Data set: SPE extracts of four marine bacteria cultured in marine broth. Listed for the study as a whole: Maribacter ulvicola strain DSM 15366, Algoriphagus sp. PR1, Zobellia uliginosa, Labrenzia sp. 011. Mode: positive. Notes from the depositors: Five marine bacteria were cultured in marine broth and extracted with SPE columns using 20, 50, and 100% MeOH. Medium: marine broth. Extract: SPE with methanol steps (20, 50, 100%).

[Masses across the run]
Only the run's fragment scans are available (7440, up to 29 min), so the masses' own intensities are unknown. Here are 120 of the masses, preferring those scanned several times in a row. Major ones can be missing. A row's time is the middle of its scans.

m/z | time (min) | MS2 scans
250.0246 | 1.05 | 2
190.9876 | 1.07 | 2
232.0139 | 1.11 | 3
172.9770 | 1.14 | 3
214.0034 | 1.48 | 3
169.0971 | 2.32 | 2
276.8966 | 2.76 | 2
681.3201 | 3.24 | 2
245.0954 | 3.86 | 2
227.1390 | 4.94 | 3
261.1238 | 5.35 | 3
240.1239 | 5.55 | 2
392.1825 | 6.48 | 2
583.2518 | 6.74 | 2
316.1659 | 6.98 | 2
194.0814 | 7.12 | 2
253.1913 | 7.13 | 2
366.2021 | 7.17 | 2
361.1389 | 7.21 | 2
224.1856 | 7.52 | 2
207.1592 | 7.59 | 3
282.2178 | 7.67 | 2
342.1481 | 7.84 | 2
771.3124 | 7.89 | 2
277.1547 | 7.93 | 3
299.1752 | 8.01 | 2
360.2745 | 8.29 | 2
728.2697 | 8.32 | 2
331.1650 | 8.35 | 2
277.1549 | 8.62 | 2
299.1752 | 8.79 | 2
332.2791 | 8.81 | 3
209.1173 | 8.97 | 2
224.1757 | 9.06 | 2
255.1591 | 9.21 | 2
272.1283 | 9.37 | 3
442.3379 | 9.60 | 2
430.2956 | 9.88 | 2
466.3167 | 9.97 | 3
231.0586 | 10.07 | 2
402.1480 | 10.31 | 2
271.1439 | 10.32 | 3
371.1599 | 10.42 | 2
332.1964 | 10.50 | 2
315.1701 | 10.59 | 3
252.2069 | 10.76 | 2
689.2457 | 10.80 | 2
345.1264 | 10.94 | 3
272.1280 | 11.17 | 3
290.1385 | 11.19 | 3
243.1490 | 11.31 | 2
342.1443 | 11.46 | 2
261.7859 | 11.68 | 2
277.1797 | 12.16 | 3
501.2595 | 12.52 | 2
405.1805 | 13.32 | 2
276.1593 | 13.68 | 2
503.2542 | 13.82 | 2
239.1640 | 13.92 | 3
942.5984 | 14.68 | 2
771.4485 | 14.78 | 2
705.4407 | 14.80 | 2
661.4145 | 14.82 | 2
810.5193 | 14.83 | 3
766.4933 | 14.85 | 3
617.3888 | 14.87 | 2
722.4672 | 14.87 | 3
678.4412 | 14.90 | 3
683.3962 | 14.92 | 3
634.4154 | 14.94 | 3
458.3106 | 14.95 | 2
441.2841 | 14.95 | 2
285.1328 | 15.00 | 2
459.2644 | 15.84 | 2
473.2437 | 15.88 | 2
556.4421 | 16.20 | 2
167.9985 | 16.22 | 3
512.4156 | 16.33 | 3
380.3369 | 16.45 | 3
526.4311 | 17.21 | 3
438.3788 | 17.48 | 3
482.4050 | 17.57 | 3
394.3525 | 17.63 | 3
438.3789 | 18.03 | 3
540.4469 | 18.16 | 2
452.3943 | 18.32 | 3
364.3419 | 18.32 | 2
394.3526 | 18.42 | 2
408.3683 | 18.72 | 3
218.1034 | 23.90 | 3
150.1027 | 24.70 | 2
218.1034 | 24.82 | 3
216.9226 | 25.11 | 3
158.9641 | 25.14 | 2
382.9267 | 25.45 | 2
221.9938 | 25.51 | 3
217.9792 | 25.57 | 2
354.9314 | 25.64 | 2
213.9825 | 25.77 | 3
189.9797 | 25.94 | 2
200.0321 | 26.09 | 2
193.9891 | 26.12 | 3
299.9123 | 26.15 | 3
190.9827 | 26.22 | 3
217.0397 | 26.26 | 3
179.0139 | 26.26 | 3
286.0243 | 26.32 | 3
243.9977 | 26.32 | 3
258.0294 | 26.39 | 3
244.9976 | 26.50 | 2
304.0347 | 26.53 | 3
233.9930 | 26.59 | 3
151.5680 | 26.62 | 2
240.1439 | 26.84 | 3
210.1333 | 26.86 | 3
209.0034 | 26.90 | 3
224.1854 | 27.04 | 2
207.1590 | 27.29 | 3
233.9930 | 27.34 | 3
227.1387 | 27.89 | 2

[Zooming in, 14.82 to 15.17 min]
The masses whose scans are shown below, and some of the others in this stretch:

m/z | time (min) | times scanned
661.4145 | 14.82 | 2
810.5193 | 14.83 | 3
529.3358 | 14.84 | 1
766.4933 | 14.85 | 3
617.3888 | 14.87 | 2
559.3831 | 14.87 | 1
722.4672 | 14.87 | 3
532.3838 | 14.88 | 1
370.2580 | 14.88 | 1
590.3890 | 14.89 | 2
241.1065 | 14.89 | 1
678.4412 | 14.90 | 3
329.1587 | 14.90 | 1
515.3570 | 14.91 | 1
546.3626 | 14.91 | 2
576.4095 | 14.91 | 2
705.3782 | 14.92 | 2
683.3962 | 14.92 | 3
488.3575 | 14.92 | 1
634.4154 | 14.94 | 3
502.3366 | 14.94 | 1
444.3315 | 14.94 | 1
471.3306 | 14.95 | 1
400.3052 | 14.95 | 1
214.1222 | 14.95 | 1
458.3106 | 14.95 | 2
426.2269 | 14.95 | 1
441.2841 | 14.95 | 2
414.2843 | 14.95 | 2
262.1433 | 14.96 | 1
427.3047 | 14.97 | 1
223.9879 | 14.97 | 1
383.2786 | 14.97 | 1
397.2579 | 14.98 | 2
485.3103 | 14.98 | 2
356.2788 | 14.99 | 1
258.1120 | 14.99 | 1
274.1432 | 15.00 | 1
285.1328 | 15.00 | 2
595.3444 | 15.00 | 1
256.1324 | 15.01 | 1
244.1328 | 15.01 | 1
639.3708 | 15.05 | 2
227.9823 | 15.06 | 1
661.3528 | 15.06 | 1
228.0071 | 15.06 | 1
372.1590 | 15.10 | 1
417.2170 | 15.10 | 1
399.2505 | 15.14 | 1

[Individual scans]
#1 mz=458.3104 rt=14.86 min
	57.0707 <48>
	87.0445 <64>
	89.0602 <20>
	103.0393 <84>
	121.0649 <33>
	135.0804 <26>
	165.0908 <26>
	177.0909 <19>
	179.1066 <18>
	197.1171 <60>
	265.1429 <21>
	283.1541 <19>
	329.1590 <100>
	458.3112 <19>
C24H44NO7+; most likely C24H40O7 as [M+NH4]+. No structure assigned.
Possible structures for C24H40O7 [M+NH4]+ (probability): CC(C)(C)CC(C)(C)c1ccc(OCCOCCOCCOCCOCC(=O)O)cc1 (in silico), p=0.12; CCCCCC(C)(C)c1ccc(OCCOCCOCCOCCOCC(=O)O)cc1, p=0.10; none of these, p=0.78
Peak formulas, by exact mass: 57.0707 C4H9+; 87.0445 C4H7O2+; 103.0393 C4H7O3+; 121.0649 C8H9O+; 135.0804 C9H11O+; 165.0908 C10H13O2+; 177.0909 C11H13O2+; 179.1066 C11H15O2+; 197.1171 C11H17O3+; 283.1541 C15H23O5+; 329.1590 C16H25O7+; 458.3112 C24H44NO7+ precursor

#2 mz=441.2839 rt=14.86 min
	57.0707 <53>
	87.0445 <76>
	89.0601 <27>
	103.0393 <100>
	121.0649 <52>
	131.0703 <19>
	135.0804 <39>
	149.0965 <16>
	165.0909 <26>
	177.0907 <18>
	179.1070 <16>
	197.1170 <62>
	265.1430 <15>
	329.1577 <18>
Elutes with scan 1, and together they fit one molecule, C24H40O7, as [M+NH4]+ there and [M+H]+ here. Tentatively CCCCCCCCc1ccc(OCCOCCOCCOCCOCC(=O)O)cc1 or a related isomer (C24H40O7, [M+H]+).
Possible structures for C24H40O7 [M+H]+ (probability): CCCCCCCCc1ccc(OCCOCCOCCOCCOCC(=O)O)cc1, p=0.29; CCCCCC(C)(C)c1ccc(OCCOCCOCCOCCOCC(=O)O)cc1, p=0.04; CC(C)(C)CC(C)(C)c1ccc(OCCOCCOCCOCCOCC(=O)O)cc1 (in silico), p=0.03; none of these, p=0.64
Peak formulas, by exact mass: 57.0707 C4H9+; 87.0445 C4H7O2+; 103.0393 C4H7O3+; 121.0649 C8H9O+; 131.0703 C6H11O3+; 135.0804 C9H11O+; 149.0965 C10H13O+; 165.0909 C10H13O2+; 177.0907 C11H13O2+; 179.1070 C11H15O2+; 197.1170 C11H17O3+; 265.1430 C15H21O4+; 329.1577 C16H25O7+

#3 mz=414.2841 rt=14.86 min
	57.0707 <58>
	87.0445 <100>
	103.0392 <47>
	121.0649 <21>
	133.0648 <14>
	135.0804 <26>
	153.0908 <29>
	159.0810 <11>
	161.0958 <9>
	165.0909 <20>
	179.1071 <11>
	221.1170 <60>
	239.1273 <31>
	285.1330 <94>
C22H40NO6+; most likely C22H36O6 as [M+NH4]+. No structure assigned.
Possible structures for C22H36O6 [M+NH4]+ (probability): CC(C)(C)CC(C)(C)c1ccc(OCCOCCOCCOCC(=O)O)cc1 (in silico), p=0.11; 2-[2-[2-[2-(4-octylphenoxy)ethoxy]ethoxy]ethoxy]acetic acid, CCCCCCCCc1ccc(OCCOCCOCCOCC(=O)O)cc1, p=0.08; CCCCCC(C)(C)c1ccc(OCCOCCOCCOCC(=O)O)cc1, p=0.05; none of these, p=0.76
Peak formulas, by exact mass: 57.0707 C4H9+; 87.0445 C4H7O2+; 103.0392 C4H7O3+; 121.0649 C8H9O+; 133.0648 C9H9O+; 135.0804 C9H11O+; 153.0908 C9H13O2+; 159.0810 C11H11O+; 161.0958 C11H13O+; 165.0909 C10H13O2+; 179.1071 C11H15O2+; 221.1170 C13H17O3+; 239.1273 C13H19O4+; 285.1330 C14H21O6+

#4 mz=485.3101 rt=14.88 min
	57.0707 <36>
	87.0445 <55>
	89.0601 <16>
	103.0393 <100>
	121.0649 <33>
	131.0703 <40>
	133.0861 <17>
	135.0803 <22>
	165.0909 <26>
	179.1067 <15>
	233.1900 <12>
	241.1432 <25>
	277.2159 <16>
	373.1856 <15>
Tentatively CCCCCCCCc1ccc(OCCOCCOCCOCCOCCOCC(=O)O)cc1 or a related isomer (C26H44O8, [M+H]+).
Peak formulas, by exact mass: 57.0707 C4H9+; 87.0445 C4H7O2+; 89.0601 C4H9O2+; 103.0393 C4H7O3+; 121.0649 C8H9O+; 131.0703 C6H11O3+; 133.0861 C6H13O3+; 135.0803 C9H11O+; 165.0909 C10H13O2+; 179.1067 C11H15O2+; 233.1900 C16H25O+; 241.1432 C13H21O4+; 277.2159 C18H29O2+; 373.1856 C18H29O8+

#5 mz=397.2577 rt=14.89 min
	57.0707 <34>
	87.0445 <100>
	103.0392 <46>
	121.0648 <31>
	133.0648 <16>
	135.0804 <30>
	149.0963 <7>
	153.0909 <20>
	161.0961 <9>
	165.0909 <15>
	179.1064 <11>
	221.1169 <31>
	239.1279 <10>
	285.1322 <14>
Elutes with scan 3, and the two masses fit one molecule, C22H36O6, as [M+NH4]+ there and [M+H]+ here. That would make the ion C22H37O6+.
Possible structures for C22H36O6 [M+H]+ (probability): CC(C)(C)CC(C)(C)c1ccc(OCCOCCOCCOCC(=O)O)cc1 (in silico), p=0.10; CCCCCC(C)(C)c1ccc(OCCOCCOCCOCC(=O)O)cc1, p=0.09; 2-[2-[2-[2-(4-octylphenoxy)ethoxy]ethoxy]ethoxy]acetic acid, CCCCCCCCc1ccc(OCCOCCOCCOCC(=O)O)cc1, p=0.07; none of these, p=0.74
Peak formulas, by exact mass: 57.0707 C4H9+; 87.0445 C4H7O2+; 103.0392 C4H7O3+; 121.0648 C8H9O+; 133.0648 C9H9O+; 135.0804 C9H11O+; 149.0963 C10H13O+; 153.0909 C9H13O2+; 161.0961 C11H13O+; 165.0909 C10H13O2+; 179.1064 C11H15O2+; 221.1169 C13H17O3+; 239.1279 C13H19O4+; 285.1322 C14H21O6+

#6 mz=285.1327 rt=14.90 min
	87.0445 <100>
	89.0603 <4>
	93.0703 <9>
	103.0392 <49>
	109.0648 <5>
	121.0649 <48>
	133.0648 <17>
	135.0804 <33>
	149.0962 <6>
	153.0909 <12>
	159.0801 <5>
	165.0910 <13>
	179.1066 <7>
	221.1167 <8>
C14H21O6+; most likely C14H20O6 as [M+H]+. No structure assigned.
Peak formulas, by exact mass: 87.0445 C4H7O2+; 89.0603 C4H9O2+; 93.0703 C7H9+; 103.0392 C4H7O3+; 109.0648 C7H9O+; 121.0649 C8H9O+; 133.0648 C9H9O+; 135.0804 C9H11O+; 149.0962 C10H13O+; 153.0909 C9H13O2+; 159.0801 C11H11O+; 165.0910 C10H13O2+; 179.1066 C11H15O2+; 221.1167 C13H17O3+ loss of CH2O2 + H2O

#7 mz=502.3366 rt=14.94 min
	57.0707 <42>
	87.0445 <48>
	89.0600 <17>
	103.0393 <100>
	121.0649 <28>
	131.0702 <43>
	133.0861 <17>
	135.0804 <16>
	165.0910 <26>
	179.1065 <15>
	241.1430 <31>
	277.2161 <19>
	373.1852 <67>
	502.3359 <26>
Appears at about the same time as scan 4, and the two masses fit one molecule, C26H44O8, as [M+H]+ there and [M+NH4]+ here. From this scan alone: Tentatively CC(C)(C)CC(C)(C)c1ccc(OCCOCCOCCOCCOCCOCC(=O)O)cc1 (C26H44O8, [M+NH4]+).
Possible structures for C26H44O8 [M+NH4]+ (probability): CC(C)(C)CC(C)(C)c1ccc(OCCOCCOCCOCCOCCOCC(=O)O)cc1, p=0.58; CCCCCCCCc1ccc(OCCOCCOCCOCCOCCOCC(=O)O)cc1, p=0.12; CCCCCC(C)(C)c1ccc(OCCOCCOCCOCCOCCOCC(=O)O)cc1, p=0.03; none of these, p=0.27
Peak formulas, by exact mass: 57.0707 C4H9+; 87.0445 C4H7O2+; 89.0600 C4H9O2+; 103.0393 C4H7O3+; 121.0649 C8H9O+; 131.0702 C6H11O3+; 133.0861 C6H13O3+; 135.0804 C9H11O+; 165.0910 C10H13O2+; 179.1065 C11H15O2+; 241.1430 C13H21O4+; 277.2161 C18H29O2+; 373.1852 C18H29O8+; 502.3359 C26H48NO8+ precursor

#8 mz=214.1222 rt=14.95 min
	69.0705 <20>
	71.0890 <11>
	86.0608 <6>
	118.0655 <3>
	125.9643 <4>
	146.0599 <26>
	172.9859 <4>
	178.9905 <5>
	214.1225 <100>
C14H16NO+; most likely C14H15NO as [M+H]+. No structure assigned.
Possible structures for C14H15NO [M+H]+ (probability): 6-(3-methylbut-2-enyl)-1H-indole-3-carbaldehyde, CC(C)=CCc1ccc2c(C=O)c[nH]c2c1, p=0.07; 1-(3-methylbut-2-enyl)indole-3-carbaldehyde, CC(C)=CCn1cc(C=O)c2ccccc21, p=0.05; 2-(2-methyl-3-en-2-yl)-1H-indole-3-carbaldehyde, C=CC(C)(C)c1[nH]c2ccccc2c1C=O, p=0.04; none of these, p=0.84
Peak formulas, by exact mass: 69.0705 C5H9+; 86.0608 C4H8NO+; 118.0655 C8H8N+ loss of C6H8O; 146.0599 C9H8NO+ loss of C5H8; 214.1225 C14H16NO+ precursor

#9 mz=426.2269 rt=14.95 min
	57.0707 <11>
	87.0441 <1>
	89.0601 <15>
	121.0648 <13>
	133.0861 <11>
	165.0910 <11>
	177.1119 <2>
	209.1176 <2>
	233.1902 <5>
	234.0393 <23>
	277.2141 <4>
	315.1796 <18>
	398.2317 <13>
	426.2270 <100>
Mass differences fit CO to 398.2317. By mass alone: 133.0861 C6H13O3+, 89.0601 C4H9O2+, 87.0441 C4H7O2+, 57.0707 C4H9+. Often a marker: 133.0861 (polyethylene glycol unit), 89.0601 (polyethylene glycol unit); isomers are possible. Ranked ion formulas (unconfirmed): C17H36N3O7S+ 0.22. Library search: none.

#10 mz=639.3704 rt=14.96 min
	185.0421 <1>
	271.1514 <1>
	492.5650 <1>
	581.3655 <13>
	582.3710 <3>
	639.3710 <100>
Tentatively CCCCCCCCc1ccccc1OCCOCCOCCOCCOCCOCCOCCOCCOCC(=O)O (C32H56O11, [M+Na]+).
Possible structures for C32H56O11 [M+Na]+ (probability): CCCCCCCCc1ccccc1OCCOCCOCCOCCOCCOCCOCCOCCOCC(=O)O, p=0.56; none of these, p=0.44
Peak formulas, by exact mass: 185.0421 C6H10NaO5+; 271.1514 C12H24NaO5+; 639.3710 C32H56NaO11+ precursor

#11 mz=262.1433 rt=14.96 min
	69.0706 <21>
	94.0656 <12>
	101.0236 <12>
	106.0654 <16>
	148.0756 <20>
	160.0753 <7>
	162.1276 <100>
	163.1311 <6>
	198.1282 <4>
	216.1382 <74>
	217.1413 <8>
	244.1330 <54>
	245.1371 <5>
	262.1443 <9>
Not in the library, but it fragments like 3-[N-(4-methylphenyl)carbamoyl]propanoic acid (Cc1ccc(NC(=O)CCC(=O)O)cc1) offset by +54.0470 = +C4H6. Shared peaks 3, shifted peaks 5. That gives C15H19NO3 ([M+H]+). The link is tentative.
Peak formulas, by exact mass: 101.0236 C4H5O3+; 106.0654 C7H8N+; 162.1276 C11H16N+; 198.1282 C14H16N+ loss of CH2O2 + H2O; 216.1382 C14H18NO+ loss of CH2O2; 244.1330 C15H18NO2+ loss of H2O; 262.1443 C15H20NO3+ precursor

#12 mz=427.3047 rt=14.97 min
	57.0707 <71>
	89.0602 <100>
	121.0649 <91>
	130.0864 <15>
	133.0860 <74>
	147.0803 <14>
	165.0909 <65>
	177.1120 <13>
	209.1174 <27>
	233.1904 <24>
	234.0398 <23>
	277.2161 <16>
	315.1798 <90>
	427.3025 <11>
Tentatively CC(C)(C)CC(C)(C)c1ccc(OCCOCCOCCOCCOCCO)cc1 (C24H42O6, [M+H]+). Class: Benzene and substituted derivatives.
Possible structures for C24H42O6 [M+H]+ (probability): CC(C)(C)CC(C)(C)c1ccc(OCCOCCOCCOCCOCCO)cc1, p=0.69; none of these, p=0.31
Peak formulas, by exact mass: 57.0707 C4H9+; 121.0649 C8H9O+; 147.0803 C10H11O+; 165.0909 C10H13O2+; 209.1174 C12H17O3+; 233.1904 C16H25O+; 277.2161 C18H29O2+; 315.1798 C16H27O6+; 427.3025 C24H43O6+ precursor

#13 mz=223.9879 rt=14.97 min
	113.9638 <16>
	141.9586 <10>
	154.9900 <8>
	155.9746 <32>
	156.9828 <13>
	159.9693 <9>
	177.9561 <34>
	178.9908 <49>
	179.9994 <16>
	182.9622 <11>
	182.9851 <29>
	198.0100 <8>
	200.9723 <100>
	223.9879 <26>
Likely inorganic or metal-containing ion.

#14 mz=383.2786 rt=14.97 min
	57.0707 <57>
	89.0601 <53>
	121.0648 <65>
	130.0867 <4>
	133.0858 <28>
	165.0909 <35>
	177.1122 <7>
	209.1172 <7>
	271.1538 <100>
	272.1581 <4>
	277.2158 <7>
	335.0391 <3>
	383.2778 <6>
Likely Triton X-45(n=4), CC(C)(C)CC(C)(C)c1ccc(OCCOCCOCCOCCO)cc1 (C22H38O5, [M+H]+). Class: Benzene and substituted derivatives.
Possible structures for C22H38O5 [M+H]+ (probability): Triton X-45(n=4), CC(C)(C)CC(C)(C)c1ccc(OCCOCCOCCOCCO)cc1, p=0.77; none of these, p=0.23
Peak formulas, by exact mass: 57.0707 C4H9+ (*C(C)(C)C); 121.0648 C8H9O+; 165.0909 C10H13O2+; 209.1172 C12H17O3+; 271.1538 C14H23O5+ (*c1ccc(OCCOCCOCCOCCO)cc1); 277.2158 C18H29O2+ (*CCOCCOc1ccc(C(C)(C)CC(C)(C)C)cc1); 383.2778 C22H39O5+ precursor

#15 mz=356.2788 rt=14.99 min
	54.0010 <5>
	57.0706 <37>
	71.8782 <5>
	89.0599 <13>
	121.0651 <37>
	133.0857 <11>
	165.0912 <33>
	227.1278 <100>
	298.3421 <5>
Ion formula C20H38NO4+; adduct and structure open. Class: Benzene and substituted derivatives.
Peak formulas, by exact mass: 57.0706 C4H9+; 121.0651 C8H9O+; 165.0912 C10H13O2+; 227.1278 C12H19O4+

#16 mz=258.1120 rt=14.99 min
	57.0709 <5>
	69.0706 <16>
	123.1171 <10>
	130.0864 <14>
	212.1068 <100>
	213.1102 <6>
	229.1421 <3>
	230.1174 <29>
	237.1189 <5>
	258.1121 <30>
Ion formula C15H16NO3+; adduct and structure open.
Possible structures for C15H15NO3 [M+H]+ (probability): CC1(C)CCn2cc(C(=O)C(=O)O)c3cccc1c32, p=0.04; tolmetin, Cc1ccc(C(=O)c2ccc(CC(=O)O)n2C)cc1, p=0.04; CC1(C)CCc2cccc3c(C(=O)C(=O)O)cn1c23, p=0.04; none of these, p=0.88
Peak formulas, by exact mass: 57.0709 C4H9+; 69.0706 C5H9+; 212.1068 C14H14NO+ loss of CH2O2; 230.1174 C14H16NO2+ loss of CO; 258.1121 C15H16NO3+ precursor

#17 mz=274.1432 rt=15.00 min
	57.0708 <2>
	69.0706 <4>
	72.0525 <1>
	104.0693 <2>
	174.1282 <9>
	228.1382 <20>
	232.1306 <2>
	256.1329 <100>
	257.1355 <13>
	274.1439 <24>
C16H20NO3+; most likely C16H19NO3 as [M+H]+. No structure assigned.
Peak formulas, by exact mass: 174.1282 C12H16N+; 228.1382 C15H18NO+ loss of CH2O2; 256.1329 C16H18NO2+ loss of H2O; 274.1439 C16H20NO3+ precursor

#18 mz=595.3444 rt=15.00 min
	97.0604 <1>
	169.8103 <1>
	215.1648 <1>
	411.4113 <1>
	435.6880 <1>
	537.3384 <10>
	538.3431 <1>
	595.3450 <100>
C30H52NaO10+; most likely C30H52O10 as [M+Na]+. No structure assigned. Another ion of the same compound would help confirm this.
Peak formulas, by exact mass: 215.1648 C12H23O3+; 537.3384 C28H50NaO8+ loss of C2H2O2; 595.3450 C30H52NaO10+ precursor

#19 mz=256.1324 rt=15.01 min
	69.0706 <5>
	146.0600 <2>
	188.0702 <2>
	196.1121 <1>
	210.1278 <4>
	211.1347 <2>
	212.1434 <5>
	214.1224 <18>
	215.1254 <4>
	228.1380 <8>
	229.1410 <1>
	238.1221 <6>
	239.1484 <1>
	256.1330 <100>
Ion formula C16H18NO2+; adduct and structure open.
Peak formulas, by exact mass: 69.0706 C5H9+; 146.0600 C9H8NO+; 188.0702 C11H10NO2+ loss of C5H8; 196.1121 C14H14N+ loss of C2H4O2; 210.1278 C15H16N+ loss of CH2O2; 211.1347 C15H17N+•; 212.1434 C15H18N+ loss of CO2; 214.1224 C14H16NO+ loss of C2H2O; 228.1380 C15H18NO+ loss of CO; 238.1221 C16H16NO+ loss of H2O; 256.1330 C16H18NO2+ precursor

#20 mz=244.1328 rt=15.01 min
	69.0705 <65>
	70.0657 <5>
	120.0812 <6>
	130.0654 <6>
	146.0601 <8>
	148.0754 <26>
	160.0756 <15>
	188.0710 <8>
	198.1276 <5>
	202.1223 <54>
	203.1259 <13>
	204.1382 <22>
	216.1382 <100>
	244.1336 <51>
Ion formula C15H18NO2+; adduct and structure open.
Peak formulas, by exact mass: 69.0705 C5H9+; 70.0657 C4H8N+; 120.0812 C8H10N+; 130.0654 C9H8N+; 146.0601 C9H8NO+ loss of C6H10O; 148.0754 C9H10NO+ loss of C6H8O; 160.0756 C10H10NO+ loss of C5H8O; 188.0710 C11H10NO2+ loss of C4H8; 198.1276 C14H16N+ loss of CH2O2; 202.1223 C13H16NO+ loss of C2H2O; 216.1382 C14H18NO+ loss of CO; 244.1336 C15H18NO2+ precursor

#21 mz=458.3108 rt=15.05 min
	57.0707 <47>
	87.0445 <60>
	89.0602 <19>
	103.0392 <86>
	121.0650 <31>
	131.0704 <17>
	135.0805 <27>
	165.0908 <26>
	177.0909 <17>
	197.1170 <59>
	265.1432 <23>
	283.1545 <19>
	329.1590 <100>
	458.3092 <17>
Elutes with scan 2, and the two masses fit one molecule, C24H40O7, as [M+H]+ there and [M+NH4]+ here. That would make the ion C24H44NO7+.
Possible structures for C24H40O7 [M+NH4]+ (probability): CC(C)(C)CC(C)(C)c1ccc(OCCOCCOCCOCCOCC(=O)O)cc1 (in silico), p=0.12; CCCCCC(C)(C)c1ccc(OCCOCCOCCOCCOCC(=O)O)cc1, p=0.10; none of these, p=0.78
Peak formulas, by exact mass: 57.0707 C4H9+; 87.0445 C4H7O2+; 103.0392 C4H7O3+; 121.0650 C8H9O+; 131.0704 C6H11O3+; 135.0805 C9H11O+; 165.0908 C10H13O2+; 177.0909 C11H13O2+; 197.1170 C11H17O3+; 283.1545 C15H23O5+; 329.1590 C16H25O7+; 458.3092 C24H44NO7+ precursor

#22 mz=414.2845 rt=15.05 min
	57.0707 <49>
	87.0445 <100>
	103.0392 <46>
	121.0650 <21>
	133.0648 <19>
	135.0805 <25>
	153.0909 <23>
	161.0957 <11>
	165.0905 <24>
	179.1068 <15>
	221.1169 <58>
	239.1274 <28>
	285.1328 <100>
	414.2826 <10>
C22H40NO6+; most likely C22H36O6 as [M+NH4]+. No structure assigned.
Possible structures for C22H36O6 [M+NH4]+ (probability): CC(C)(C)CC(C)(C)c1ccc(OCCOCCOCCOCC(=O)O)cc1 (in silico), p=0.11; 2-[2-[2-[2-(4-octylphenoxy)ethoxy]ethoxy]ethoxy]acetic acid, CCCCCCCCc1ccc(OCCOCCOCCOCC(=O)O)cc1, p=0.08; CCCCCC(C)(C)c1ccc(OCCOCCOCCOCC(=O)O)cc1, p=0.05; none of these, p=0.76
Peak formulas, by exact mass: 57.0707 C4H9+; 87.0445 C4H7O2+; 103.0392 C4H7O3+; 121.0650 C8H9O+; 133.0648 C9H9O+; 135.0805 C9H11O+; 153.0909 C9H13O2+; 161.0957 C11H13O+; 165.0905 C10H13O2+; 179.1068 C11H15O2+; 221.1169 C13H17O3+; 239.1274 C13H19O4+; 285.1328 C14H21O6+; 414.2826 C22H40NO6+ precursor

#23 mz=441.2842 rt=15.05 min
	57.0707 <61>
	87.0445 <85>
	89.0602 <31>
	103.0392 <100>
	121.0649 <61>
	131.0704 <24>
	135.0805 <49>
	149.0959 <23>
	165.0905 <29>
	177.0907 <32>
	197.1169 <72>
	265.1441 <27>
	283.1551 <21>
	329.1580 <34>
Elutes with scan 1, and the two masses fit one molecule, C24H40O7, as [M+NH4]+ there and [M+H]+ here. Tentatively CCCCCCCCc1ccc(OCCOCCOCCOCCOCC(=O)O)cc1 or a related isomer (C24H40O7, [M+H]+).
Possible structures for C24H40O7 [M+H]+ (probability): CCCCCCCCc1ccc(OCCOCCOCCOCCOCC(=O)O)cc1, p=0.29; CCCCCC(C)(C)c1ccc(OCCOCCOCCOCCOCC(=O)O)cc1, p=0.04; CC(C)(C)CC(C)(C)c1ccc(OCCOCCOCCOCCOCC(=O)O)cc1 (in silico), p=0.03; none of these, p=0.64
Peak formulas, by exact mass: 57.0707 C4H9+; 87.0445 C4H7O2+; 103.0392 C4H7O3+; 121.0649 C8H9O+; 131.0704 C6H11O3+; 135.0805 C9H11O+; 149.0959 C10H13O+; 165.0905 C10H13O2+; 177.0907 C11H13O2+; 197.1169 C11H17O3+; 265.1441 C15H21O4+; 283.1551 C15H23O5+; 329.1580 C16H25O7+

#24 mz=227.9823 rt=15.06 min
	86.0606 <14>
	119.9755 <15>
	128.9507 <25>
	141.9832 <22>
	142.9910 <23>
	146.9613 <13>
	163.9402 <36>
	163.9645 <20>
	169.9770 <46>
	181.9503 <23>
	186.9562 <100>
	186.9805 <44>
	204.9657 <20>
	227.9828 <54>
Likely inorganic or metal-containing ion.

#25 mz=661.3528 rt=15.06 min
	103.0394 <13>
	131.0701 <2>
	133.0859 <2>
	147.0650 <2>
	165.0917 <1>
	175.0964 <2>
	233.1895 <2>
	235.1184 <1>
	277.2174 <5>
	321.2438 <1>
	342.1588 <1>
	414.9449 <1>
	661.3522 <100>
Appears at about the same time as scan 10, and together they fit one molecule, C32H56O11, as [M+Na]+ there and [M+2Na-H]+ here. Without that clue: By mass alone: 165.0917 C10H13O2+, 103.0394 C4H7O3+. No formula scored well. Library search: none.

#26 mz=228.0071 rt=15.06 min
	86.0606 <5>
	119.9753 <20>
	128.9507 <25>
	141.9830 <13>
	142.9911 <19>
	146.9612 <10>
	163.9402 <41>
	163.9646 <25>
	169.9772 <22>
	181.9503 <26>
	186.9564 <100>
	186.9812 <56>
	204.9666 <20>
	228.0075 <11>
Likely inorganic or metal-containing ion.

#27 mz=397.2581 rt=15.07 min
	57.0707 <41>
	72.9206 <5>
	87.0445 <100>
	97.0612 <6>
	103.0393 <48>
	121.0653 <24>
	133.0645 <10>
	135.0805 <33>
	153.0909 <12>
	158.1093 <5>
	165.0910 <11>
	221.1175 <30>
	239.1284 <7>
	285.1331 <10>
This mass peaks at the same time as that of scan 3, and together they fit one molecule, C22H36O6, as [M+NH4]+ there and [M+H]+ here. That would make the ion C22H37O6+.
Possible structures for C22H36O6 [M+H]+ (probability): CC(C)(C)CC(C)(C)c1ccc(OCCOCCOCCOCC(=O)O)cc1 (in silico), p=0.10; CCCCCC(C)(C)c1ccc(OCCOCCOCCOCC(=O)O)cc1, p=0.09; 2-[2-[2-[2-(4-octylphenoxy)ethoxy]ethoxy]ethoxy]acetic acid, CCCCCCCCc1ccc(OCCOCCOCCOCC(=O)O)cc1, p=0.07; none of these, p=0.74
Peak formulas, by exact mass: 57.0707 C4H9+; 87.0445 C4H7O2+; 103.0393 C4H7O3+; 121.0653 C8H9O+; 133.0645 C9H9O+; 135.0805 C9H11O+; 153.0909 C9H13O2+; 165.0910 C10H13O2+; 221.1175 C13H17O3+; 239.1284 C13H19O4+; 285.1331 C14H21O6+

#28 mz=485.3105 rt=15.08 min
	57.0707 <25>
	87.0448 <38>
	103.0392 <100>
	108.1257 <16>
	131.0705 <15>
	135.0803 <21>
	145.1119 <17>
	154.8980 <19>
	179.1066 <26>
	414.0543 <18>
Best ion formula, uncertain: C26H45O8+.
Possible structures for C26H44O8 [M+H]+ (probability): CCCCCC(C)(C)c1ccc(OCCOCCOCCOCCOCCOCC(=O)O)cc1, p=0.20; CC(C)(C)CC(C)(C)c1ccc(OCCOCCOCCOCCOCCOCC(=O)O)cc1, p=0.04; none of these, p=0.76
Peak formulas, by exact mass: 57.0707 C4H9+; 87.0448 C4H7O2+; 103.0392 C4H7O3+; 131.0705 C6H11O3+; 135.0803 C9H11O+; 179.1066 C11H15O2+

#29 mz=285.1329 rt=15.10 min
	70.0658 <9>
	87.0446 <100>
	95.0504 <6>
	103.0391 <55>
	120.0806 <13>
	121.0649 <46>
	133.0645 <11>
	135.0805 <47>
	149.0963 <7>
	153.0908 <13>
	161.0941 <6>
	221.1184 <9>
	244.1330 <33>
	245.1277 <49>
Mass differences fit C5H8O4 to 153.0908. By mass alone: 149.0963 C10H13O+, 135.0805 C9H11O+, 121.0649 C8H9O+, 120.0806 C8H10N+, 103.0391 C4H7O3+, 87.0446 C4H7O2+, 70.0658 C4H8N+. No formula scored well. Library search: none.

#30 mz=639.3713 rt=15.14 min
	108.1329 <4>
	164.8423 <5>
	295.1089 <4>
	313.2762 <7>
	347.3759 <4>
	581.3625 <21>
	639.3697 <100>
C32H56NaO11+; most likely C32H56O11 as [M+Na]+. No structure assigned. A better scan would help confirm this.
Possible structures for C32H56O11 [M+Na]+ (probability): CCCCCCCCc1ccccc1OCCOCCOCCOCCOCCOCCOCCOCCOCC(=O)O, p=0.34; none of these, p=0.66
Peak formulas, by exact mass: 581.3625 C30H54NaO9+ loss of C2H2O2; 639.3697 C32H56NaO11+ precursor

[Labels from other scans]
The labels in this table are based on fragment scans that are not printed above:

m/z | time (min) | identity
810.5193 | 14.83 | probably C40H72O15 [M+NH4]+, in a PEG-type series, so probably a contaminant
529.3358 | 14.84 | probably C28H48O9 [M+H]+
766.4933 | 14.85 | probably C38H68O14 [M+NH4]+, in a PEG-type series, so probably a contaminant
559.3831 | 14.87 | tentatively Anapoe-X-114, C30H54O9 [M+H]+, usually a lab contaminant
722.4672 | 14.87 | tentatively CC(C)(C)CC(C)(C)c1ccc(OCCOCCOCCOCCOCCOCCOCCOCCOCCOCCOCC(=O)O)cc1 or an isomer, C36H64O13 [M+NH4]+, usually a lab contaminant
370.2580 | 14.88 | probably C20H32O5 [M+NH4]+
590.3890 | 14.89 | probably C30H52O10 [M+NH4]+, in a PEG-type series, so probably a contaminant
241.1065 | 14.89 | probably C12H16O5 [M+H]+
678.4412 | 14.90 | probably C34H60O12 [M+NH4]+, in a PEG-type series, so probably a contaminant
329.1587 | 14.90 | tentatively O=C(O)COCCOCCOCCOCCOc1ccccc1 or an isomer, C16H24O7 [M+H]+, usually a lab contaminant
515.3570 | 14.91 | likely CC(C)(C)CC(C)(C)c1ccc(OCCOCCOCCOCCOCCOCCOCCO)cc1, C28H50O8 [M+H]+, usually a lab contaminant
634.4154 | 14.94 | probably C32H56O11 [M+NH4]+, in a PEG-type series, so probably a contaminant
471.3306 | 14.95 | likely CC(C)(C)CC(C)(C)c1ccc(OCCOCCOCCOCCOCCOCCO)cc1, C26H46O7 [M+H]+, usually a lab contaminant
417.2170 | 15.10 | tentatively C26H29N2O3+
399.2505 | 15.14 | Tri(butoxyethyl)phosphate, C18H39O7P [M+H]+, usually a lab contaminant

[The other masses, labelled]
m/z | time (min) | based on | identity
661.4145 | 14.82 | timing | probably [M+H]+ of the molecule that gives 678.4412 (C34H60O12), in a PEG-type series, so probably a contaminant
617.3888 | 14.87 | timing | probably [M+H]+ of the molecule that gives 634.4154 (C32H56O11), in a PEG-type series, so probably a contaminant
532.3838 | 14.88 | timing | probably [M+NH4]+ of the molecule that gives 515.3570 (C28H50O8), usually a lab contaminant
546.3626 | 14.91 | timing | probably [M+NH4]+ of the molecule that gives 529.3358 (C28H48O9)
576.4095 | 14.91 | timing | probably [M+NH4]+ of the molecule that gives 559.3831 (tentatively Anapoe-X-114), usually a lab contaminant
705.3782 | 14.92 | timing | probably [M+2Na-H]+ of the molecule that gives 678.4412 (C34H60O12), in a PEG-type series, so probably a contaminant
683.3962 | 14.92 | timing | probably [M+Na]+ of the molecule that gives 678.4412 (C34H60O12), in a PEG-type series, so probably a contaminant
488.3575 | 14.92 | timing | probably [M+NH4]+ of the molecule that gives 471.3306 (C26H46O7), usually a lab contaminant
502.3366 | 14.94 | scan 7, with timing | tentatively CC(C)(C)CC(C)(C)c1ccc(OCCOCCOCCOCCOCCOCC(=O)O)cc1, C26H44O8 [M+NH4]+, usually a lab contaminant, though it may just be [M+NH4]+ of the molecule that gives 485.3103 (tentatively CCCCCCCCc1ccc(OCCOCCOCCOCCOCCOCC(=O)O)cc1 or an isomer), usually a lab contaminant
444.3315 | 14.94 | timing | probably [M+NH4]+ of the molecule that gives 427.3047 (tentatively CC(C)(C)CC(C)(C)c1ccc(OCCOCCOCCOCCOCCO)cc1), usually a lab contaminant
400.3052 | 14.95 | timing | probably [M+NH4]+ of the molecule that gives 383.2786 (likely Triton X-45(n=4)), usually a lab contaminant
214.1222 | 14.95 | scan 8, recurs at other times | probably C14H15NO [M+H]+ (perhaps background, or a peak's tail)
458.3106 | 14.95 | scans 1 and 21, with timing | probably [M+NH4]+ of the molecule that gives 441.2841 (tentatively CCCCCCCCc1ccc(OCCOCCOCCOCCOCC(=O)O)cc1 or an isomer), usually a lab contaminant
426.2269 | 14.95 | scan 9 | unknown
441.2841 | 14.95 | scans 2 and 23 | tentatively CCCCCCCCc1ccc(OCCOCCOCCOCCOCC(=O)O)cc1 or an isomer, C24H40O7 [M+H]+, usually a lab contaminant
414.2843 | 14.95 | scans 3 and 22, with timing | probably [M+NH4]+ of the molecule that gives 397.2579 (C22H36O6)
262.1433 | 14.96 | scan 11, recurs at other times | probably C15H19NO3 [M+H]+ (perhaps background, or a peak's tail)
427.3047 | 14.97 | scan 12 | tentatively CC(C)(C)CC(C)(C)c1ccc(OCCOCCOCCOCCOCCO)cc1, C24H42O6 [M+H]+, usually a lab contaminant
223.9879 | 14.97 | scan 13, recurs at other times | probably an inorganic or metal-containing ion (perhaps background, or a peak's tail)
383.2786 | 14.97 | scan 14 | likely Triton X-45(n=4), C22H38O5 [M+H]+, usually a lab contaminant
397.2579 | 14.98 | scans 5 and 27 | probably C22H36O6 [M+H]+
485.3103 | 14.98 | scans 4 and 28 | tentatively CCCCCCCCc1ccc(OCCOCCOCCOCCOCCOCC(=O)O)cc1 or an isomer, C26H44O8 [M+H]+, usually a lab contaminant
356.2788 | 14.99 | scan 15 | C20H38NO4+
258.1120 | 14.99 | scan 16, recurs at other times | C15H16NO3+ (perhaps background, or a peak's tail)
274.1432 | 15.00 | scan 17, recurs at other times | probably C16H19NO3 [M+H]+ (perhaps background, or a peak's tail)
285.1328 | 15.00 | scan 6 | probably C14H20O6 [M+H]+
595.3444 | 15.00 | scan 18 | probably C30H52O10 [M+Na]+, in a PEG-type series, so probably a contaminant
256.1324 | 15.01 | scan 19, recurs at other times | C16H18NO2+ (perhaps background, or a peak's tail)
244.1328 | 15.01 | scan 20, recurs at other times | C15H18NO2+ (perhaps background, or a peak's tail)
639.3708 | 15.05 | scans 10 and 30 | tentatively CCCCCCCCc1ccccc1OCCOCCOCCOCCOCCOCCOCCOCCOCC(=O)O, C32H56O11 [M+Na]+, usually a lab contaminant
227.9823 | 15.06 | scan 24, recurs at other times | probably an inorganic or metal-containing ion (perhaps background, or a peak's tail)
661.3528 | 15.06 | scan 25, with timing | probably [M+2Na-H]+ of the molecule that gives 639.3708 (C32H56O11), usually a lab contaminant
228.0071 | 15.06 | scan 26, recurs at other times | probably an inorganic or metal-containing ion (perhaps background, or a peak's tail)
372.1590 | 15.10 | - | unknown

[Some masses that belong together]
- At 14.84 min, 2 masses probably come from one molecule, C28H48O9: 529.3358 [M+H]+ and 546.3626 [M+NH4]+.
- At 14.87 min, 2 masses probably come from one molecule, tentatively Anapoe-X-114 (C30H54O9), usually a lab contaminant: 559.3831 [M+H]+ and 576.4095 [M+NH4]+.
- At 14.90 min, 4 masses probably come from one molecule, C34H60O12, in a PEG-type series, so probably a contaminant: 678.4412 [M+NH4]+, 661.4145 [M+H]+, 683.3962 [M+Na]+ and 705.3782 [M+2Na-H]+.
- At 14.91 min, 2 masses probably come from one molecule, likely CC(C)(C)CC(C)(C)c1ccc(OCCOCCOCCOCCOCCOCCOCCO)cc1 (C28H50O8), usually a lab contaminant: 515.3570 [M+H]+ and 532.3838 [M+NH4]+.
- At 14.94 min, 2 masses probably come from one molecule, C32H56O11, in a PEG-type series, so probably a contaminant: 634.4154 [M+NH4]+ and 617.3888 [M+H]+.
- At 14.95 min, 2 masses probably come from one molecule, likely CC(C)(C)CC(C)(C)c1ccc(OCCOCCOCCOCCOCCOCCO)cc1 (C26H46O7), usually a lab contaminant: 471.3306 [M+H]+ and 488.3575 [M+NH4]+.
- At 14.95 min, 2 masses probably come from one molecule, tentatively CCCCCCCCc1ccc(OCCOCCOCCOCCOCC(=O)O)cc1 or an isomer (C24H40O7), usually a lab contaminant: 441.2841 [M+H]+ and 458.3106 [M+NH4]+.
- At 14.97 min, 2 masses probably come from one molecule, tentatively CC(C)(C)CC(C)(C)c1ccc(OCCOCCOCCOCCOCCO)cc1 (C24H42O6), usually a lab contaminant: 427.3047 [M+H]+ and 444.3315 [M+NH4]+.
- At 14.97 min, 2 masses probably come from one molecule, likely Triton X-45(n=4) (C22H38O5), usually a lab contaminant: 383.2786 [M+H]+ and 400.3052 [M+NH4]+.
- At 14.98 min, 2 masses probably come from one molecule, C22H36O6: 397.2579 [M+H]+ and 414.2843 [M+NH4]+.
- At 15.05 min, 2 masses probably come from one molecule, tentatively CCCCCCCCc1ccccc1OCCOCCOCCOCCOCCOCCOCCOCCOCC(=O)O (C32H56O11), usually a lab contaminant: 639.3708 [M+Na]+ and 661.3528 [M+2Na-H]+.